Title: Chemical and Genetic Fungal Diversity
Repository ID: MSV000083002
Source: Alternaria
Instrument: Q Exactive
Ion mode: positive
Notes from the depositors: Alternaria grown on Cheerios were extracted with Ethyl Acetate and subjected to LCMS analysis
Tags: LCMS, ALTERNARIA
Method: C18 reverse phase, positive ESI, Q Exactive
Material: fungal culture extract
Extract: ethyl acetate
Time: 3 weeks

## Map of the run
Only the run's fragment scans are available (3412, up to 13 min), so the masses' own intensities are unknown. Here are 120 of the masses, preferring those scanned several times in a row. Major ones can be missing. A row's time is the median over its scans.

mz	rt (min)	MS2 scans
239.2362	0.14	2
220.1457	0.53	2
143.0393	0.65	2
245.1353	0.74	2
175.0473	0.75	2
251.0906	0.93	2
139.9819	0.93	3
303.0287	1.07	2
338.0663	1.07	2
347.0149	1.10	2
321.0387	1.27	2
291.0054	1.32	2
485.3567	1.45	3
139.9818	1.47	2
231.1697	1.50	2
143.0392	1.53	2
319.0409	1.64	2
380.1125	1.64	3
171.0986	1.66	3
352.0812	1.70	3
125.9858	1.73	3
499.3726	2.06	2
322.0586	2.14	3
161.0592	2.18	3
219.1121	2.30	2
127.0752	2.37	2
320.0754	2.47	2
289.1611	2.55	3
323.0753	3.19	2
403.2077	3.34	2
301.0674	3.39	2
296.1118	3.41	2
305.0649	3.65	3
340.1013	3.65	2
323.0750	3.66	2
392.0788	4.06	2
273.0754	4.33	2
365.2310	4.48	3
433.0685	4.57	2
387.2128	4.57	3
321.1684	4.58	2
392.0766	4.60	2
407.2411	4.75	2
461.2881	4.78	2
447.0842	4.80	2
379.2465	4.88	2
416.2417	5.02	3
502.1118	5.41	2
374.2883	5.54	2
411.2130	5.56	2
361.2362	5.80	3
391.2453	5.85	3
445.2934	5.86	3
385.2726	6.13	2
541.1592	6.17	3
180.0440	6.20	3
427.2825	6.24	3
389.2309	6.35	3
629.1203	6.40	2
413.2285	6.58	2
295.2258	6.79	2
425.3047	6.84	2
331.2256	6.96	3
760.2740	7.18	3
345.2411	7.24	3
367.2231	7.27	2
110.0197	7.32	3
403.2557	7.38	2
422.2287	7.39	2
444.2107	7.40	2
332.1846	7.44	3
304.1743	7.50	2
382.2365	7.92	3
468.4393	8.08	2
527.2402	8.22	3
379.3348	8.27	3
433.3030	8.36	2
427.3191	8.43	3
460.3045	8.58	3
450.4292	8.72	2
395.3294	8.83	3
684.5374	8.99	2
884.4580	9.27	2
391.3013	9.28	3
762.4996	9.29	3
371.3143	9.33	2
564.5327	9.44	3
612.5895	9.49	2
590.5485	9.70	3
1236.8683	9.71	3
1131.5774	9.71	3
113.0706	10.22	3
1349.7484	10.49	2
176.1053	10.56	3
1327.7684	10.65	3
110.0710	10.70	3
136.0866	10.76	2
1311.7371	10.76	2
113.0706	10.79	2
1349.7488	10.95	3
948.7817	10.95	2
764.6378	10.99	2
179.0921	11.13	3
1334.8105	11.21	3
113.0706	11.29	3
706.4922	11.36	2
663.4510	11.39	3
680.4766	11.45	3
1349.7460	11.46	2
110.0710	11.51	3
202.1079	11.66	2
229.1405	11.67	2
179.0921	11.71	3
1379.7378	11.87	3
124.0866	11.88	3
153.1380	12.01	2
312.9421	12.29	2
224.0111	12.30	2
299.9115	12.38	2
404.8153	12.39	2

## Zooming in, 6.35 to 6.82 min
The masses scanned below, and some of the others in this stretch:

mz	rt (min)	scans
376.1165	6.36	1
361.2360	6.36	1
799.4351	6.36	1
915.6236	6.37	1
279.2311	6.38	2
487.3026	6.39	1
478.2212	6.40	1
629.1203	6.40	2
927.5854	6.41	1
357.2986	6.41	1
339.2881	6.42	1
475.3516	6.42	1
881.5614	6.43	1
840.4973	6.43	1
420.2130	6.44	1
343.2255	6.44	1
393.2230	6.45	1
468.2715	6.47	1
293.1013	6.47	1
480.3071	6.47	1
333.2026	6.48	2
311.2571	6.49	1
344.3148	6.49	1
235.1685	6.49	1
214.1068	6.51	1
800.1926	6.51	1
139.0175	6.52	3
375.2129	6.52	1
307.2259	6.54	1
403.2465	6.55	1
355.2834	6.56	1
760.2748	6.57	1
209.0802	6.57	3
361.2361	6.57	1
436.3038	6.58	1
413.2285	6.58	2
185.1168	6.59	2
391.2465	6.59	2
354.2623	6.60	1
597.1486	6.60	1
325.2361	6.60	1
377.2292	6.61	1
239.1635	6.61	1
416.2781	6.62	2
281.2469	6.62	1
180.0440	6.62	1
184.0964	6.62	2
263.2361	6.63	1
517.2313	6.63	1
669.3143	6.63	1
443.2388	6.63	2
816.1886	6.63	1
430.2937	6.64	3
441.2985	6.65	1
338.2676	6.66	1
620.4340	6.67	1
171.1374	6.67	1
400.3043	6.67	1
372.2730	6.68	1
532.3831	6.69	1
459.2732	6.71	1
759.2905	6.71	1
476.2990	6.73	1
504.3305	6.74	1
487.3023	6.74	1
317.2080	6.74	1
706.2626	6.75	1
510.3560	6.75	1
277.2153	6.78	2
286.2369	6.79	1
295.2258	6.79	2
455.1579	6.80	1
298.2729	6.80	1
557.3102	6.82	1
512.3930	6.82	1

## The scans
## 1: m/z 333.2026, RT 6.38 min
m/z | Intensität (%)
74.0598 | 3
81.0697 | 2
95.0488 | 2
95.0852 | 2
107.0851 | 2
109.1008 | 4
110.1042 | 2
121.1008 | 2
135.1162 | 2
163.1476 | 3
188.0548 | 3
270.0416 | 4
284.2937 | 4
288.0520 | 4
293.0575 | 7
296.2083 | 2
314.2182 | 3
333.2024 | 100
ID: Best ion formula, uncertain: C18H30NaO4+. This scan alone may not settle the call.

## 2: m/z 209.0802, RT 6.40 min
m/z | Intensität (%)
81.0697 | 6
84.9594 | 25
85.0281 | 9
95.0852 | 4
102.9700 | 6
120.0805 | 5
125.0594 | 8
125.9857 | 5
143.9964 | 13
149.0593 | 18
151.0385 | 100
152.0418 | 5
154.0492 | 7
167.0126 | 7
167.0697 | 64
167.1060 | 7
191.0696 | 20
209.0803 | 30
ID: Ion C11H13O4+, likely [M+H]+ of C11H12O4; structure open. Confidence 0.96.
Possible structures for C11H12O4 [M+H]+ (probability): Cc1cc(O)cc2c1C(=O)CC(C)(O)O2 (in silico): 8% | 1-(2,4-dihydroxy-6-methylphenyl)butane-1,3-dione, CC(=O)CC(=O)c1c(C)cc(O)cc1O: 7% | 2,5-dihydroxy-2,8-dimethyl-3H-chromen-4-one, Cc1ccc(O)c2c1OC(C)(O)CC2=O: 3% | 2,5-dihydroxy-2,6-dimethyl-3H-chromen-4-one, Cc1ccc2c(c1O)C(=O)CC(C)(O)O2: 3% | none of these: 79%
Peaks: 81.0697 = C6H9+ | 85.0281 = C4H5O2+ | 95.0852 = C7H11+ | 125.0594 = C7H9O2+ | 149.0593 = C9H9O2+ | 151.0385 = C8H7O3+ | 167.0697 = C9H11O3+ | 191.0696 = C11H11O3+ | 209.0803 = C11H13O4+ (precursor)

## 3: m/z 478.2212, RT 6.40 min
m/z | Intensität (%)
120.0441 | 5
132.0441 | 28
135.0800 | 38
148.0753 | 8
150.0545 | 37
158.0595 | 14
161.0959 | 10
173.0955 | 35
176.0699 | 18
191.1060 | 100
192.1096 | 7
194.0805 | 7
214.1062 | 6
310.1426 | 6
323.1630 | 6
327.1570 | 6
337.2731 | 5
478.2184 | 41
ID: Ion C28H32NO6+, likely [M+H]+ of C28H31NO6; structure open. Confidence 0.92. Likely class: Benzene and substituted derivatives.
Possible structures for C28H31NO6 [M+H]+ (probability): CC(C)(c1ccc(OCC(O)CNc2ccccc2C(=O)O)cc1)c1ccc(OCC2CO2)cc1 (in silico): 22% | none of these: 78%
Peaks: 120.0441 = C7H6NO+ | 132.0441 = C8H6NO+ | 135.0800 = C9H11O+ | 148.0753 = C9H10NO+ | 150.0545 = C8H8NO2+ | 158.0595 = C10H8NO+ | 161.0959 = C11H13O+ | 173.0955 = C12H13O+ | 176.0699 = C10H10NO2+ | 191.1060 = C12H15O2+ | 194.0805 = C10H12NO3+ | 214.1062 = C10H16NO4+ | 310.1426 = C19H20NO3+ | 323.1630 = C21H23O3+ | 327.1570 = C20H23O4+ | 478.2184 = C28H32NO6+ (precursor)

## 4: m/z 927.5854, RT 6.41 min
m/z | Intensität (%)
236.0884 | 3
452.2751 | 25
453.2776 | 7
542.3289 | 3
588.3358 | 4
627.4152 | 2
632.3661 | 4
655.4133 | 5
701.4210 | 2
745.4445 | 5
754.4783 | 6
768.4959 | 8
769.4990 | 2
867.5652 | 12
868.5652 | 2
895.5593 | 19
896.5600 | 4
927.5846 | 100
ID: Losses from the precursor: CH4O to 895.5593, C2H4O2 to 867.5652.

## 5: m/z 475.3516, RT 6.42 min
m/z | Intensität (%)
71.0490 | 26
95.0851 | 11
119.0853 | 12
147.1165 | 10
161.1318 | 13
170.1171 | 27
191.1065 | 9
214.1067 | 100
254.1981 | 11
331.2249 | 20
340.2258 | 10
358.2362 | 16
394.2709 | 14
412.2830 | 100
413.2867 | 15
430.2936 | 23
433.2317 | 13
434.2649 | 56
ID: Losses from the precursor: C2H7N to 430.2936. Low-mass fragments fit 170.1171 C9H16NO2+, 161.1318 C12H17+, 147.1165 C11H15+, 119.0853 C9H11+, 95.0851 C7H11+, 71.0490 C4H7O+.

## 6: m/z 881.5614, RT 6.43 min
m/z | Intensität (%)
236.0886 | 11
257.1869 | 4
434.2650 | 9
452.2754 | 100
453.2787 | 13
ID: Tentatively Antibiotic PF 1052, CCC(C)C1C(=O)C(=C(O)C2C3C(C)CC(C)CC3C=CC2C2(C)OC2C)C(=O)N1C or a related isomer (C26H39NO4, [2M+Na]+). Another ion of the same compound would help confirm this. Confidence 0.61.
Peaks: 236.0886 = C10H15NNaO4+ | 434.2650 = C26H37NNaO3+ | 452.2754 = C26H39NNaO4+

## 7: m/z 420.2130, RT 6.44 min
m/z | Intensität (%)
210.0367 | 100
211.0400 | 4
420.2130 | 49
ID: Best ion formula, uncertain: C24H31NNaO4+. May be an in-source fragment. Much of the strong signal is not assigned to this ion.

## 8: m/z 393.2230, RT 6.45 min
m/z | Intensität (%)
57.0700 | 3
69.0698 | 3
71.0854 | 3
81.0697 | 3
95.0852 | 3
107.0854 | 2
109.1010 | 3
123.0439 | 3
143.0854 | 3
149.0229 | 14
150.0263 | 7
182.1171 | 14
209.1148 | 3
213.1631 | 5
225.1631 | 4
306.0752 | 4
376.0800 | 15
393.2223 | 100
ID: Low-mass fragments fit 143.0854 C11H11+, 123.0439 C7H7O2+, 109.1010 C8H13+, 107.0854 C8H11+, 95.0852 C7H11+, 81.0697 C6H9+, 71.0854 C5H11+, 69.0698 C5H9+, 57.0700 C4H9+.

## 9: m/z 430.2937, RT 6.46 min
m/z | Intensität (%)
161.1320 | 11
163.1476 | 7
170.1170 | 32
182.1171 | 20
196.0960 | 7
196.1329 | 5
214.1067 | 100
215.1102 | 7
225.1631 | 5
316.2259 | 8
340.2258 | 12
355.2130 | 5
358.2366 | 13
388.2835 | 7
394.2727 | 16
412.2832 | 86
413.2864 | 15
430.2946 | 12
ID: Level 2: C26H39NO4 | [M+H]+ | CCC(C)c1c(O)c(C(=O)C2C3C(C)CC(C)CC3C=CC2C2(C)OC2C)c(O)n1C.
Peaks: 161.1320 = C12H17+ | 163.1476 = C12H19+ | 170.1170 = C9H16NO2+ (piece *c1c(O)c(C(C)CC)n(C)c1O) | 182.1171 = C10H16NO2+ | 196.0960 = C10H14NO3+ (piece *C(=O)c1c(O)c(C(C)CC)n(C)c1O) | 196.1329 = C11H18NO2+ | 214.1067 = C10H16NO4+ | 225.1631 = C17H21+ | 316.2259 = C20H30NO2+ | 340.2258 = C22H30NO2+ | 358.2366 = C22H32NO3+ (piece *C1C=CC2CC(C)CC(C)C2C1C(=O)c1c(O)c(C(C)CC)n(C)c1O) | 388.2835 = C24H38NO3+ | 394.2727 = C26H36NO2+ | 412.2832 = C26H38NO3+ | 430.2946 = C26H40NO4+ (precursor)

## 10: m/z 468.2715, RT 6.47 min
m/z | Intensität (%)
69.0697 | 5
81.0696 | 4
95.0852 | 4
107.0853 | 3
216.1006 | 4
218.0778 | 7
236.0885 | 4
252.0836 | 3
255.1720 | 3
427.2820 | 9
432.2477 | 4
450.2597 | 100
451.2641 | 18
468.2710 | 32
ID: Ion C26H39NNaO5+, likely [M+Na]+ of C26H39NO5; structure open. Confidence 0.84.
Peaks: 69.0697 = C5H9+ | 216.1006 = C13H14NO2+ | 218.0778 = C10H13NNaO3+ | 450.2597 = C26H37NNaO4+ | 468.2710 = C26H39NNaO5+ (precursor)

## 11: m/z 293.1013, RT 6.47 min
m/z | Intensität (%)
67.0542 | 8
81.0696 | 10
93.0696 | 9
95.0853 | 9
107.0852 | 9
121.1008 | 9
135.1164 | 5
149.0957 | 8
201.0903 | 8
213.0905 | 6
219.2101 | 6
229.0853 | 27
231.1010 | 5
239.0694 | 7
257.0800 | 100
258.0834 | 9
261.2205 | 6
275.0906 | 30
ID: Level 3: C15H16O6 | [M+H]+ | Altenuene or isomer | c12cc(OC)cc(O)c1C(=O)OC1(C)CC(O)C(O)C=C21. (Benzopyrans).
Peaks: 201.0903 = C13H13O2+ | 213.0905 = C14H13O2+ | 229.0853 = C14H13O3+ | 231.1010 = C14H15O3+ | 239.0694 = C15H11O3+ | 257.0800 = C15H13O4+ | 275.0906 = C15H15O5+

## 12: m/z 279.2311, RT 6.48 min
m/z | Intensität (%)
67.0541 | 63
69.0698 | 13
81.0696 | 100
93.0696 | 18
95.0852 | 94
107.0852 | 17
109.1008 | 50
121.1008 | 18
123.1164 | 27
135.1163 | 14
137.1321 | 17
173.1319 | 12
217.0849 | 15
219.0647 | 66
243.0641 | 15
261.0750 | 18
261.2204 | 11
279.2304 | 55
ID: The ion is C18H31O2+. Confidence 1.00.
Peaks: 67.0541 = C5H7+ | 69.0698 = C5H9+ | 81.0696 = C6H9+ | 93.0696 = C7H9+ | 95.0852 = C7H11+ | 107.0852 = C8H11+ | 109.1008 = C8H13+ | 121.1008 = C9H13+ | 123.1164 = C9H15+ | 135.1163 = C10H15+ | 137.1321 = C10H17+ | 261.2204 = C18H29O+ | 279.2304 = C18H31O2+ (precursor)

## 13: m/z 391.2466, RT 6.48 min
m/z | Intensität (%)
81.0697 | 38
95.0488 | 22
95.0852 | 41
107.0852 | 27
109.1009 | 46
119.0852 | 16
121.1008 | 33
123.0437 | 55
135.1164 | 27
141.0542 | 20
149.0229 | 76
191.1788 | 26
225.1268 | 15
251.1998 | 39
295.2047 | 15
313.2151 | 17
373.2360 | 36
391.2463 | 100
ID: The ion is C23H35O5+. Confidence 1.00. Likely class: Prenol lipids.
Peaks: 81.0697 = C6H9+ | 95.0488 = C6H7O+ | 95.0852 = C7H11+ | 107.0852 = C8H11+ | 109.1009 = C8H13+ | 119.0852 = C9H11+ | 121.1008 = C9H13+ | 123.0437 = C7H7O2+ | 135.1164 = C10H15+ | 141.0542 = C7H9O3+ | 149.0229 = C8H5O3+ | 191.1788 = C14H23+ | 251.1998 = C16H27O2+ | 295.2047 = C21H27O+ | 313.2151 = C21H29O2+ | 373.2360 = C23H33O4+ | 391.2463 = C23H35O5+ (precursor)

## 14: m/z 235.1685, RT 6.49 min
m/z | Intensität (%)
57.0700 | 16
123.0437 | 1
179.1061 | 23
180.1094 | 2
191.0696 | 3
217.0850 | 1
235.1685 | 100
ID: Likely 3,5-Ditert-butyl-4-hydroxybenzaldehyde, CC(C)(C)c1cc(C=O)cc(C(C)(C)C)c1O (C15H22O2, [M+H]+). Confidence 0.88.
Possible structures for C15H22O2 [M+H]+ (probability): 3,5-Ditert-butyl-4-hydroxybenzaldehyde, CC(C)(C)c1cc(C=O)cc(C(C)(C)C)c1O: 88% | 3,5-Di-tert-butylsalicylaldehyde, CC(C)(C)c1cc(C=O)c(O)c(C(C)(C)C)c1: 6% | none of these: 6%
Peaks: 57.0700 = C4H9+ (piece *C(C)(C)C) | 123.0437 = C7H7O2+ | 179.1061 = C11H15O2+ (piece *c1cc(C=O)cc(C(C)(C)C)c1O) | 235.1685 = C15H23O2+ (precursor)

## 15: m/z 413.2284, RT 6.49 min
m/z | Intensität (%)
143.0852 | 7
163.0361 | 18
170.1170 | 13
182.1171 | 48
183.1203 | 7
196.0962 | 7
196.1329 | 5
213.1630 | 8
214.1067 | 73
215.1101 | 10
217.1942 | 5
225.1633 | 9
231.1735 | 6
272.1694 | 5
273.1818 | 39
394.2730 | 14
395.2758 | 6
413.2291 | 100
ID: The ion is C23H34NaO5+. This scan alone may not settle the call.

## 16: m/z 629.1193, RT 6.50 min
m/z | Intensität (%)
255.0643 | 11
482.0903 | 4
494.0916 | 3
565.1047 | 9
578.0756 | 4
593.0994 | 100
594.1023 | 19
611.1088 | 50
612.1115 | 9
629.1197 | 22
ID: Best formula C20H24F3N6O12P as [M+H]+; not identified further.
Peaks: 565.1047 = C19H21F3N6O9P+ | 593.0994 = C20H21F3N6O10P+ | 611.1088 = C20H23F3N6O11P+ | 629.1197 = C20H25F3N6O12P+ (precursor)

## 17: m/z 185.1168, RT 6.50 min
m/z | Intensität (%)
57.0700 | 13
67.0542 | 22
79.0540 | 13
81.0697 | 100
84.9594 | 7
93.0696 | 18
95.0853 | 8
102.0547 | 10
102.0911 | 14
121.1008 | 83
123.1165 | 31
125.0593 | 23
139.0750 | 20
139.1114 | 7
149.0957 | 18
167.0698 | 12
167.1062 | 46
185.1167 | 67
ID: Ion C10H17O3+, likely [M+H]+ of C10H16O3; structure open. Confidence 0.93.
Peaks: 57.0700 = C4H9+ | 67.0542 = C5H7+ | 79.0540 = C6H7+ | 81.0697 = C6H9+ | 93.0696 = C7H9+ | 95.0853 = C7H11+ | 121.1008 = C9H13+ | 123.1165 = C9H15+ | 125.0593 = C7H9O2+ | 139.0750 = C8H11O2+ | 139.1114 = C9H15O+ | 149.0957 = C10H13O+ | 167.1062 = C10H15O2+ | 185.1167 = C10H17O3+ (precursor)

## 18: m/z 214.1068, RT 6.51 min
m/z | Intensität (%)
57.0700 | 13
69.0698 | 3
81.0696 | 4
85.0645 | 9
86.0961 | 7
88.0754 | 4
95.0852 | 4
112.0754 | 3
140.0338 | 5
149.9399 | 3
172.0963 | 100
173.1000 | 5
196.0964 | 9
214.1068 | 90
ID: The ion is C10H16NO4+. Confidence 1.00.
Peaks: 57.0700 = C4H9+ | 85.0645 = C5H9O+ | 86.0961 = C5H12N+ | 88.0754 = C4H10NO+ | 95.0852 = C7H11+ | 140.0338 = C6H6NO3+ | 172.0963 = C8H14NO3+ | 196.0964 = C10H14NO3+ | 214.1068 = C10H16NO4+ (precursor)

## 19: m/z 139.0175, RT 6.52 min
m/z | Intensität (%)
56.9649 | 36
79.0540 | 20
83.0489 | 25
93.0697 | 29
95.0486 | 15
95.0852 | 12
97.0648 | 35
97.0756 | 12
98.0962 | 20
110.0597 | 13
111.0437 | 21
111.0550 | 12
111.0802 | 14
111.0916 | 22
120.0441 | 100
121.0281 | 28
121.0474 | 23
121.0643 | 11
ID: Likely calcium adduct ion: CaC4H7N2O+. This scan alone may not settle the call. Confidence 0.77.

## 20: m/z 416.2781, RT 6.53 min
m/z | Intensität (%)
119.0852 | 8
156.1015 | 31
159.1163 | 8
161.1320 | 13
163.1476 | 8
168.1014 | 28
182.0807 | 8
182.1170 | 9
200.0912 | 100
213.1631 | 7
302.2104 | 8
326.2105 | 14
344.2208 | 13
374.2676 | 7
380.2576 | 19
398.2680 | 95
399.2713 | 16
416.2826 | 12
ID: Level 3: related to the [M+H]+ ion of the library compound, CCC(C)c1c(O)c(C(=O)C2C3C(C)CC(C)CC3C=CC2C2(C)OC2C)c(O)n1C, with -CH2 (-14.0157 Da). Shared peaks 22, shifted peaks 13. That gives C25H37NO4 ([M+H]+). Suggests one CH2 fewer (demethylated form or lower homolog). Treat the relationship as a lead only.
Peaks: 119.0852 = C9H11+ | 156.1015 = C8H14NO2+ | 159.1163 = C12H15+ | 161.1320 = C12H17+ | 163.1476 = C12H19+ | 168.1014 = C9H14NO2+ | 182.0807 = C9H12NO3+ | 182.1170 = C10H16NO2+ | 200.0912 = C9H14NO4+ | 213.1631 = C16H21+ | 302.2104 = C19H28NO2+ | 326.2105 = C21H28NO2+ | 344.2208 = C21H30NO3+ | 374.2676 = C23H36NO3+ | 380.2576 = C25H34NO2+ | 398.2680 = C25H36NO3+ | 416.2826 = C25H38NO4+ (precursor)

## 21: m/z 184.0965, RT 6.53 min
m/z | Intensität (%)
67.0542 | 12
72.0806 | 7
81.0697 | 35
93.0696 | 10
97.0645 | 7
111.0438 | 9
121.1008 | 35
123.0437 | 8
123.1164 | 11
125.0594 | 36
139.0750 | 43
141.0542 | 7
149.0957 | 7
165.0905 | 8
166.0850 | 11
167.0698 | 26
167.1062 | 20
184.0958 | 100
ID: Ion C9H14NO3+, likely [M+H]+ of C9H13NO3; structure open. Confidence 0.93.
Possible structures for C9H13NO3 [M+H]+ (probability): 3-Aipta, CC(=O)C1=C(O)C(C(C)C)NC1=O: 20% | none of these: 80%
Peaks: 67.0542 = C5H7+ | 72.0806 = C4H10N+ | 81.0697 = C6H9+ | 93.0696 = C7H9+ | 97.0645 = C6H9O+ | 111.0438 = C6H7O2+ | 123.0437 = C7H7O2+ | 125.0594 = C7H9O2+ | 139.0750 = C8H11O2+ | 141.0542 = C7H9O3+ | 166.0850 = C9H12NO2+ | 167.0698 = C9H11O3+ | 184.0958 = C9H14NO3+ (precursor)

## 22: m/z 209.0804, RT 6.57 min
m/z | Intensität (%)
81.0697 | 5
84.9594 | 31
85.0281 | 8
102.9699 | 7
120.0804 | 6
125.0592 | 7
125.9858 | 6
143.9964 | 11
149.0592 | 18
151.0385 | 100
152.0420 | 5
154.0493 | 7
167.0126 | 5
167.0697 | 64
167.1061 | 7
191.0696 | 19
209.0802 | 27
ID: Ion C11H13O4+, likely [M+H]+ of C11H12O4; structure open. Confidence 0.95.
Possible structures for C11H12O4 [M+H]+ (probability): Cc1cc(O)cc2c1C(=O)CC(C)(O)O2 (in silico): 8% | 1-(2,4-dihydroxy-6-methylphenyl)butane-1,3-dione, CC(=O)CC(=O)c1c(C)cc(O)cc1O: 7% | 2,5-dihydroxy-2,8-dimethyl-3H-chromen-4-one, Cc1ccc(O)c2c1OC(C)(O)CC2=O: 3% | 2,5-dihydroxy-2,6-dimethyl-3H-chromen-4-one, Cc1ccc2c(c1O)C(=O)CC(C)(O)O2: 3% | none of these: 79%
Peaks: 81.0697 = C6H9+ | 85.0281 = C4H5O2+ | 125.0592 = C7H9O2+ | 149.0592 = C9H9O2+ | 151.0385 = C8H7O3+ | 167.0697 = C9H11O3+ | 191.0696 = C11H11O3+ | 209.0802 = C11H13O4+ (precursor)

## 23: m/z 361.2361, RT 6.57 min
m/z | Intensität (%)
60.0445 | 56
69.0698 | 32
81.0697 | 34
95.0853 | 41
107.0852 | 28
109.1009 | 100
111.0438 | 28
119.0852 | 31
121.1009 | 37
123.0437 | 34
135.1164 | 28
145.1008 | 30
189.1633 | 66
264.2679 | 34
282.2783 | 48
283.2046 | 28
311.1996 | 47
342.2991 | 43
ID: The ion is C22H33O4+. Confidence 1.00. Likely class: Prenol lipids.
Peaks: 69.0698 = C5H9+ | 81.0697 = C6H9+ | 95.0853 = C7H11+ | 107.0852 = C8H11+ | 109.1009 = C8H13+ | 111.0438 = C6H7O2+ | 119.0852 = C9H11+ | 121.1009 = C9H13+ | 123.0437 = C7H7O2+ | 135.1164 = C10H15+ | 145.1008 = C11H13+ | 189.1633 = C14H21+ | 283.2046 = C20H27O+ | 311.1996 = C21H27O2+

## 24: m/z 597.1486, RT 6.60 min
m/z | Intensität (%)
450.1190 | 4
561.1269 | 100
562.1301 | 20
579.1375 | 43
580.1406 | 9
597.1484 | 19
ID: Best formula C22H22F2N8O10 as [M+H]+; not identified further.
Peaks: 561.1269 = C22H19F2N8O8+ | 579.1375 = C22H21F2N8O9+ | 597.1484 = C22H23F2N8O10+ (precursor)

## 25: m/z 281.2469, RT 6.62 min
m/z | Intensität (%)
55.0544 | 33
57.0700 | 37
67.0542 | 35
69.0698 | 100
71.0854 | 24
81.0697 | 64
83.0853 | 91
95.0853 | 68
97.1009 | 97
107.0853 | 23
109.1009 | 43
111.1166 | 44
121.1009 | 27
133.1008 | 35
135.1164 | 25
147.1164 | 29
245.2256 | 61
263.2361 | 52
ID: The ion is C18H33O2+. Confidence 1.00. Likely class: Fatty Acyls.
Peaks: 55.0544 = C4H7+ | 57.0700 = C4H9+ | 67.0542 = C5H7+ | 69.0698 = C5H9+ | 71.0854 = C5H11+ | 81.0697 = C6H9+ | 83.0853 = C6H11+ | 95.0853 = C7H11+ | 97.1009 = C7H13+ | 107.0853 = C8H11+ | 109.1009 = C8H13+ | 111.1166 = C8H15+ | 121.1009 = C9H13+ | 133.1008 = C10H13+ | 135.1164 = C10H15+ | 147.1164 = C11H15+ | 245.2256 = C18H29+ | 263.2361 = C18H31O+

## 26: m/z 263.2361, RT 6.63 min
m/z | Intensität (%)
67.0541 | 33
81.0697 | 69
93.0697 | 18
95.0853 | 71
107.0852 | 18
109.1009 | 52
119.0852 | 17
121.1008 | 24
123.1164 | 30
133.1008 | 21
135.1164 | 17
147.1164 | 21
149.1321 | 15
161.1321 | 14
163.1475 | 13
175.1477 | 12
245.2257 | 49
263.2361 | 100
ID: The ion is C18H31O+. Confidence 1.00. Likely class: Fatty Acyls.
Peaks: 67.0541 = C5H7+ | 81.0697 = C6H9+ | 93.0697 = C7H9+ | 95.0853 = C7H11+ | 107.0852 = C8H11+ | 109.1009 = C8H13+ | 119.0852 = C9H11+ | 121.1008 = C9H13+ | 123.1164 = C9H15+ | 133.1008 = C10H13+ | 135.1164 = C10H15+ | 147.1164 = C11H15+ | 149.1321 = C11H17+ | 161.1321 = C12H17+ | 163.1475 = C12H19+ | 175.1477 = C13H19+ | 245.2257 = C18H29+ | 263.2361 = C18H31O+ (precursor)

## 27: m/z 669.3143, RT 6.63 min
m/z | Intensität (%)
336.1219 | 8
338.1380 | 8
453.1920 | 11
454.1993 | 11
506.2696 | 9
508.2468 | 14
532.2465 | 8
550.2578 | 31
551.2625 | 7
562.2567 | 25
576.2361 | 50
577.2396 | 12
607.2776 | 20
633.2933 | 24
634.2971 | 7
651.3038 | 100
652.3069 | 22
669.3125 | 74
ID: Best ion formula, uncertain: C39H45N2O8+. Confidence 0.63.
Peaks: 336.1219 = C20H18NO4+ | 338.1380 = C20H20NO4+ | 453.1920 = C29H27NO4+• | 454.1993 = C29H28NO4+ | 508.2468 = C33H34NO4+ | 532.2465 = C35H34NO4+ | 550.2578 = C35H36NO5+ | 562.2567 = C36H36NO5+ | 576.2361 = C36H34NO6+ | 607.2776 = C37H39N2O6+ | 633.2933 = C39H41N2O6+ | 651.3038 = C39H43N2O7+ | 669.3125 = C39H45N2O8+ (precursor)

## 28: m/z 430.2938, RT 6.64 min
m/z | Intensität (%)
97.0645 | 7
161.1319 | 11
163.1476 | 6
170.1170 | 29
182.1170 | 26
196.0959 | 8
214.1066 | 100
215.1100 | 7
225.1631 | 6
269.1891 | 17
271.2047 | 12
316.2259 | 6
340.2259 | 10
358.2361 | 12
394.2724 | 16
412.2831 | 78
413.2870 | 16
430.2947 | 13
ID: Level 2: C26H39NO4 | [M+H]+ | CCC(C)c1c(O)c(C(=O)C2C3C(C)CC(C)CC3C=CC2C2(C)OC2C)c(O)n1C.
Peaks: 97.0645 = C6H9O+ | 161.1319 = C12H17+ | 163.1476 = C12H19+ | 170.1170 = C9H16NO2+ (piece *c1c(O)c(C(C)CC)n(C)c1O) | 182.1170 = C10H16NO2+ | 196.0959 = C10H14NO3+ (piece *C(=O)c1c(O)c(C(C)CC)n(C)c1O) | 214.1066 = C10H16NO4+ | 225.1631 = C17H21+ | 316.2259 = C20H30NO2+ | 340.2259 = C22H30NO2+ | 358.2361 = C22H32NO3+ (piece *C1C=CC2CC(C)CC(C)C2C1C(=O)c1c(O)c(C(C)CC)n(C)c1O) | 394.2724 = C26H36NO2+ | 412.2831 = C26H38NO3+ | 430.2947 = C26H40NO4+ (precursor)

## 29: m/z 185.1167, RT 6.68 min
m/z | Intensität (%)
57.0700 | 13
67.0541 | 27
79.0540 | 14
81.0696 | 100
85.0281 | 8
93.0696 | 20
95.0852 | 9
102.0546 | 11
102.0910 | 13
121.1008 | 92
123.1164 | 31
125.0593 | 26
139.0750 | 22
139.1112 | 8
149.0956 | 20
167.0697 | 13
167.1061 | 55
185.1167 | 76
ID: Ion C10H17O3+, likely [M+H]+ of C10H16O3; structure open. Confidence 0.93.
Peaks: 57.0700 = C4H9+ | 67.0541 = C5H7+ | 79.0540 = C6H7+ | 81.0696 = C6H9+ | 85.0281 = C4H5O2+ | 93.0696 = C7H9+ | 95.0852 = C7H11+ | 121.1008 = C9H13+ | 123.1164 = C9H15+ | 125.0593 = C7H9O2+ | 139.0750 = C8H11O2+ | 139.1112 = C9H15O+ | 149.0956 = C10H13O+ | 167.1061 = C10H15O2+ | 185.1167 = C10H17O3+ (precursor)

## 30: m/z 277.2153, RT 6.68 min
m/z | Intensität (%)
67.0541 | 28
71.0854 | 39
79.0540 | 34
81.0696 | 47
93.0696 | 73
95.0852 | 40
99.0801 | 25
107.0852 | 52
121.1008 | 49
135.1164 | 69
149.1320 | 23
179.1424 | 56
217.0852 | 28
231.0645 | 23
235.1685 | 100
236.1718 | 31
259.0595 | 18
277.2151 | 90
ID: The ion is C18H29O2+. Confidence 1.00.
Peaks: 67.0541 = C5H7+ | 71.0854 = C5H11+ | 79.0540 = C6H7+ | 81.0696 = C6H9+ | 93.0696 = C7H9+ | 95.0852 = C7H11+ | 99.0801 = C6H11O+ | 107.0852 = C8H11+ | 121.1008 = C9H13+ | 135.1164 = C10H15+ | 149.1320 = C11H17+ | 179.1424 = C12H19O+ | 235.1685 = C15H23O2+ | 277.2151 = C18H29O2+ (precursor)

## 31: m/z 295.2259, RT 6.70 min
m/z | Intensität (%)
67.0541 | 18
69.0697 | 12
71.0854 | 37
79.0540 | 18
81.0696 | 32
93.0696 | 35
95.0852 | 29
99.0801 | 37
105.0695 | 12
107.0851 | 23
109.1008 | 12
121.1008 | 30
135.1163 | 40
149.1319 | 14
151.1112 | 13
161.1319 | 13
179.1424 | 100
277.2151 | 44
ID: FA 18:3;O, C18H30O3, [M+H]+ (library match). (fatty acid).
Peaks: 67.0541 = C5H7+ | 69.0697 = C5H9+ | 71.0854 = C5H11+ | 79.0540 = C6H7+ | 81.0696 = C6H9+ | 93.0696 = C7H9+ | 95.0852 = C7H11+ | 99.0801 = C6H11O+ | 105.0695 = C8H9+ | 107.0851 = C8H11+ | 109.1008 = C8H13+ | 121.1008 = C9H13+ | 135.1163 = C10H15+ | 149.1319 = C11H17+ | 151.1112 = C10H15O+ | 161.1319 = C12H17+ | 179.1424 = C12H19O+ | 277.2151 = C18H29O2+

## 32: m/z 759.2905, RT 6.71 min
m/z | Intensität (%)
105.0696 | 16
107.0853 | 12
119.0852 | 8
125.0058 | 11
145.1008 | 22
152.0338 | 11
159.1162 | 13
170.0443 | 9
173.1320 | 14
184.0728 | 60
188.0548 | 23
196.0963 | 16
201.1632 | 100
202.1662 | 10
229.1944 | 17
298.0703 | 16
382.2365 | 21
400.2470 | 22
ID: Candidate ion formulas, none certain: C32H47N4O17+, score 0.30. Low-mass fragments fit 173.1320 C13H17+, 170.0443 C7H8NO4+, 159.1162 C12H15+, 145.1008 C11H13+, 119.0852 C9H11+, 107.0853 C8H11+, 105.0696 C8H9+.

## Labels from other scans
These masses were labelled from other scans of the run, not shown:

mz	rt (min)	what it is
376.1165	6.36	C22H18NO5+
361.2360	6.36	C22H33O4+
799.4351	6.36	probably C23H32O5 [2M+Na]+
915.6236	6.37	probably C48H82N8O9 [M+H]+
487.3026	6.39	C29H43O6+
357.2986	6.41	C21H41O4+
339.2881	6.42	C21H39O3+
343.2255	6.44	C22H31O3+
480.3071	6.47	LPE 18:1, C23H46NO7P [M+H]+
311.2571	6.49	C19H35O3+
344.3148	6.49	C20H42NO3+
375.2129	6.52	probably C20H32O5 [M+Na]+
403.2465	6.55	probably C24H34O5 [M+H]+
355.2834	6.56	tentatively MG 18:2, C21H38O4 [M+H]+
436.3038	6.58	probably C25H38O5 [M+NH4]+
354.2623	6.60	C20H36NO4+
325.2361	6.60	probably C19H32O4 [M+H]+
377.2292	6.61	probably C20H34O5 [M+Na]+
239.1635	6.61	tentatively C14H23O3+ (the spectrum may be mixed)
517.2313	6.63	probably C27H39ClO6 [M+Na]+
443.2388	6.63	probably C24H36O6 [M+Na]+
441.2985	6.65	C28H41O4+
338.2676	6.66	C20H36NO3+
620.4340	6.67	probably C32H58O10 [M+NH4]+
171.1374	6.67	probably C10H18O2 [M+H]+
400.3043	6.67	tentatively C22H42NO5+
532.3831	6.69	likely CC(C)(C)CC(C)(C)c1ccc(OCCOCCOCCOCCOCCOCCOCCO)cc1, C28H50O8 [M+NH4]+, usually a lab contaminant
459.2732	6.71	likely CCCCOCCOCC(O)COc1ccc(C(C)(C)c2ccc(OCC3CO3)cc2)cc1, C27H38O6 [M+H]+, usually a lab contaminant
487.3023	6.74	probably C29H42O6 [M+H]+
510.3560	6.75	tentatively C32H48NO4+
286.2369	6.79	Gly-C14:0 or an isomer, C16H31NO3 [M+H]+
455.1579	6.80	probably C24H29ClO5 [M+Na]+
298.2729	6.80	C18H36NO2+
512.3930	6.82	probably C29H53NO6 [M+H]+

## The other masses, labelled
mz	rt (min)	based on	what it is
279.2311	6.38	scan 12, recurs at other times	C18H31O2+ (perhaps background, or a peak's tail)
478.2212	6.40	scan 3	probably C28H31NO6 [M+H]+
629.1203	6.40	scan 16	probably C20H24F3N6O12P [M+H]+
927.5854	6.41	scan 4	not assigned
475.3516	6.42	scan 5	not assigned
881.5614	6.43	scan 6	tentatively Antibiotic PF 1052 or an isomer, C26H39NO4 [2M+Na]+
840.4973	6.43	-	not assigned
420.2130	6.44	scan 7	tentatively C24H31NNaO4+ (the spectrum may be mixed)
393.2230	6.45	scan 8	not assigned
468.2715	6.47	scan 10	probably C26H39NO5 [M+Na]+
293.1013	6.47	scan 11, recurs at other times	tentatively Altenuene or an isomer, C15H16O6 [M+H]+ (perhaps background, or a peak's tail)
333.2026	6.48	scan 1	tentatively C18H30NaO4+
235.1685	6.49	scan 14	likely 3,5-Ditert-butyl-4-hydroxybenzaldehyde, C15H22O2 [M+H]+, usually a lab contaminant
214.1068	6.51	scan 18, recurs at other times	C10H16NO4+ (perhaps background, or a peak's tail)
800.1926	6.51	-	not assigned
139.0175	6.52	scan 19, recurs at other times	probably a calcium adduct ion (perhaps background, or a peak's tail)
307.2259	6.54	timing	probably [M+H-H2O]+ of the molecule that gives 325.2361 (C19H32O4)
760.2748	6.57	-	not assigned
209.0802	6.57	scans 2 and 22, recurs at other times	probably C11H12O4 [M+H]+ (perhaps background, or a peak's tail)
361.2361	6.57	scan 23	C22H33O4+
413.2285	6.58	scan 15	probably C23H34NaO5+
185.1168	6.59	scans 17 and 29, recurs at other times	probably C10H16O3 [M+H]+ (perhaps background, or a peak's tail)
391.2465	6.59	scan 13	C23H35O5+
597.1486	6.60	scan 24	probably C22H22F2N8O10 [M+H]+
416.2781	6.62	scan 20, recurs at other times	probably C25H37NO4 [M+H]+ (perhaps background, or a peak's tail)
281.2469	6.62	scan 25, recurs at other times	C18H33O2+ (perhaps background, or a peak's tail)
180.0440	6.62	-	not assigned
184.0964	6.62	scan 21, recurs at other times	probably C9H13NO3 [M+H]+ (perhaps background, or a peak's tail)
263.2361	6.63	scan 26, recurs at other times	C18H31O+ (perhaps background, or a peak's tail)
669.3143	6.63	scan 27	tentatively C39H45N2O8+
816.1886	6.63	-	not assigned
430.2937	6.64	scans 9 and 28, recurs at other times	putatively CCC(C)c1c(O)c(C(=O)C2C3C(C)CC(C)CC3C=CC2C2(C)OC2C)c(O)n1C, C26H39NO4 [M+H]+ (perhaps background, or a peak's tail)
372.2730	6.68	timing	probably [M+NH4]+ of the molecule that gives 377.2292 (C20H34O5)
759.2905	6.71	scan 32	not assigned
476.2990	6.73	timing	probably [M+NH4]+ of the molecule that gives 459.2732 (C27H38O6), usually a lab contaminant
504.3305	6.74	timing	probably [M+NH4]+ of the molecule that gives 487.3023 (C29H42O6)
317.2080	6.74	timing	probably [M+Na]+ of the molecule that gives 295.2258 (putatively FA 18:3;O)
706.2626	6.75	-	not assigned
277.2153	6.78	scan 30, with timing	probably [M+H-H2O]+ of the molecule that gives 295.2258 (putatively FA 18:3;O)
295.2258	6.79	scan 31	putatively FA 18:3;O, C18H30O3 [M+H]+
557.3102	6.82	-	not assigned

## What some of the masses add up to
- At 6.60 min, 2 masses probably come from one molecule, C19H32O4: 325.2361 [M+H]+ and 307.2259 [M+H-H2O]+.
- At 6.61 min, 2 masses probably come from one molecule, C20H34O5: 377.2292 [M+Na]+ and 372.2730 [M+NH4]+.
- At 6.71 min, 2 masses probably come from one molecule, likely CCCCOCCOCC(O)COc1ccc(C(C)(C)c2ccc(OCC3CO3)cc2)cc1 (C27H38O6), usually a lab contaminant: 459.2732 [M+H]+ and 476.2990 [M+NH4]+.
- At 6.74 min, 2 masses probably come from one molecule, C29H42O6: 487.3023 [M+H]+ and 504.3305 [M+NH4]+.
- At 6.79 min, 3 masses probably come from one molecule, putatively FA 18:3;O (C18H30O3): 295.2258 [M+H]+, 317.2080 [M+Na]+ and 277.2153 [M+H-H2O]+.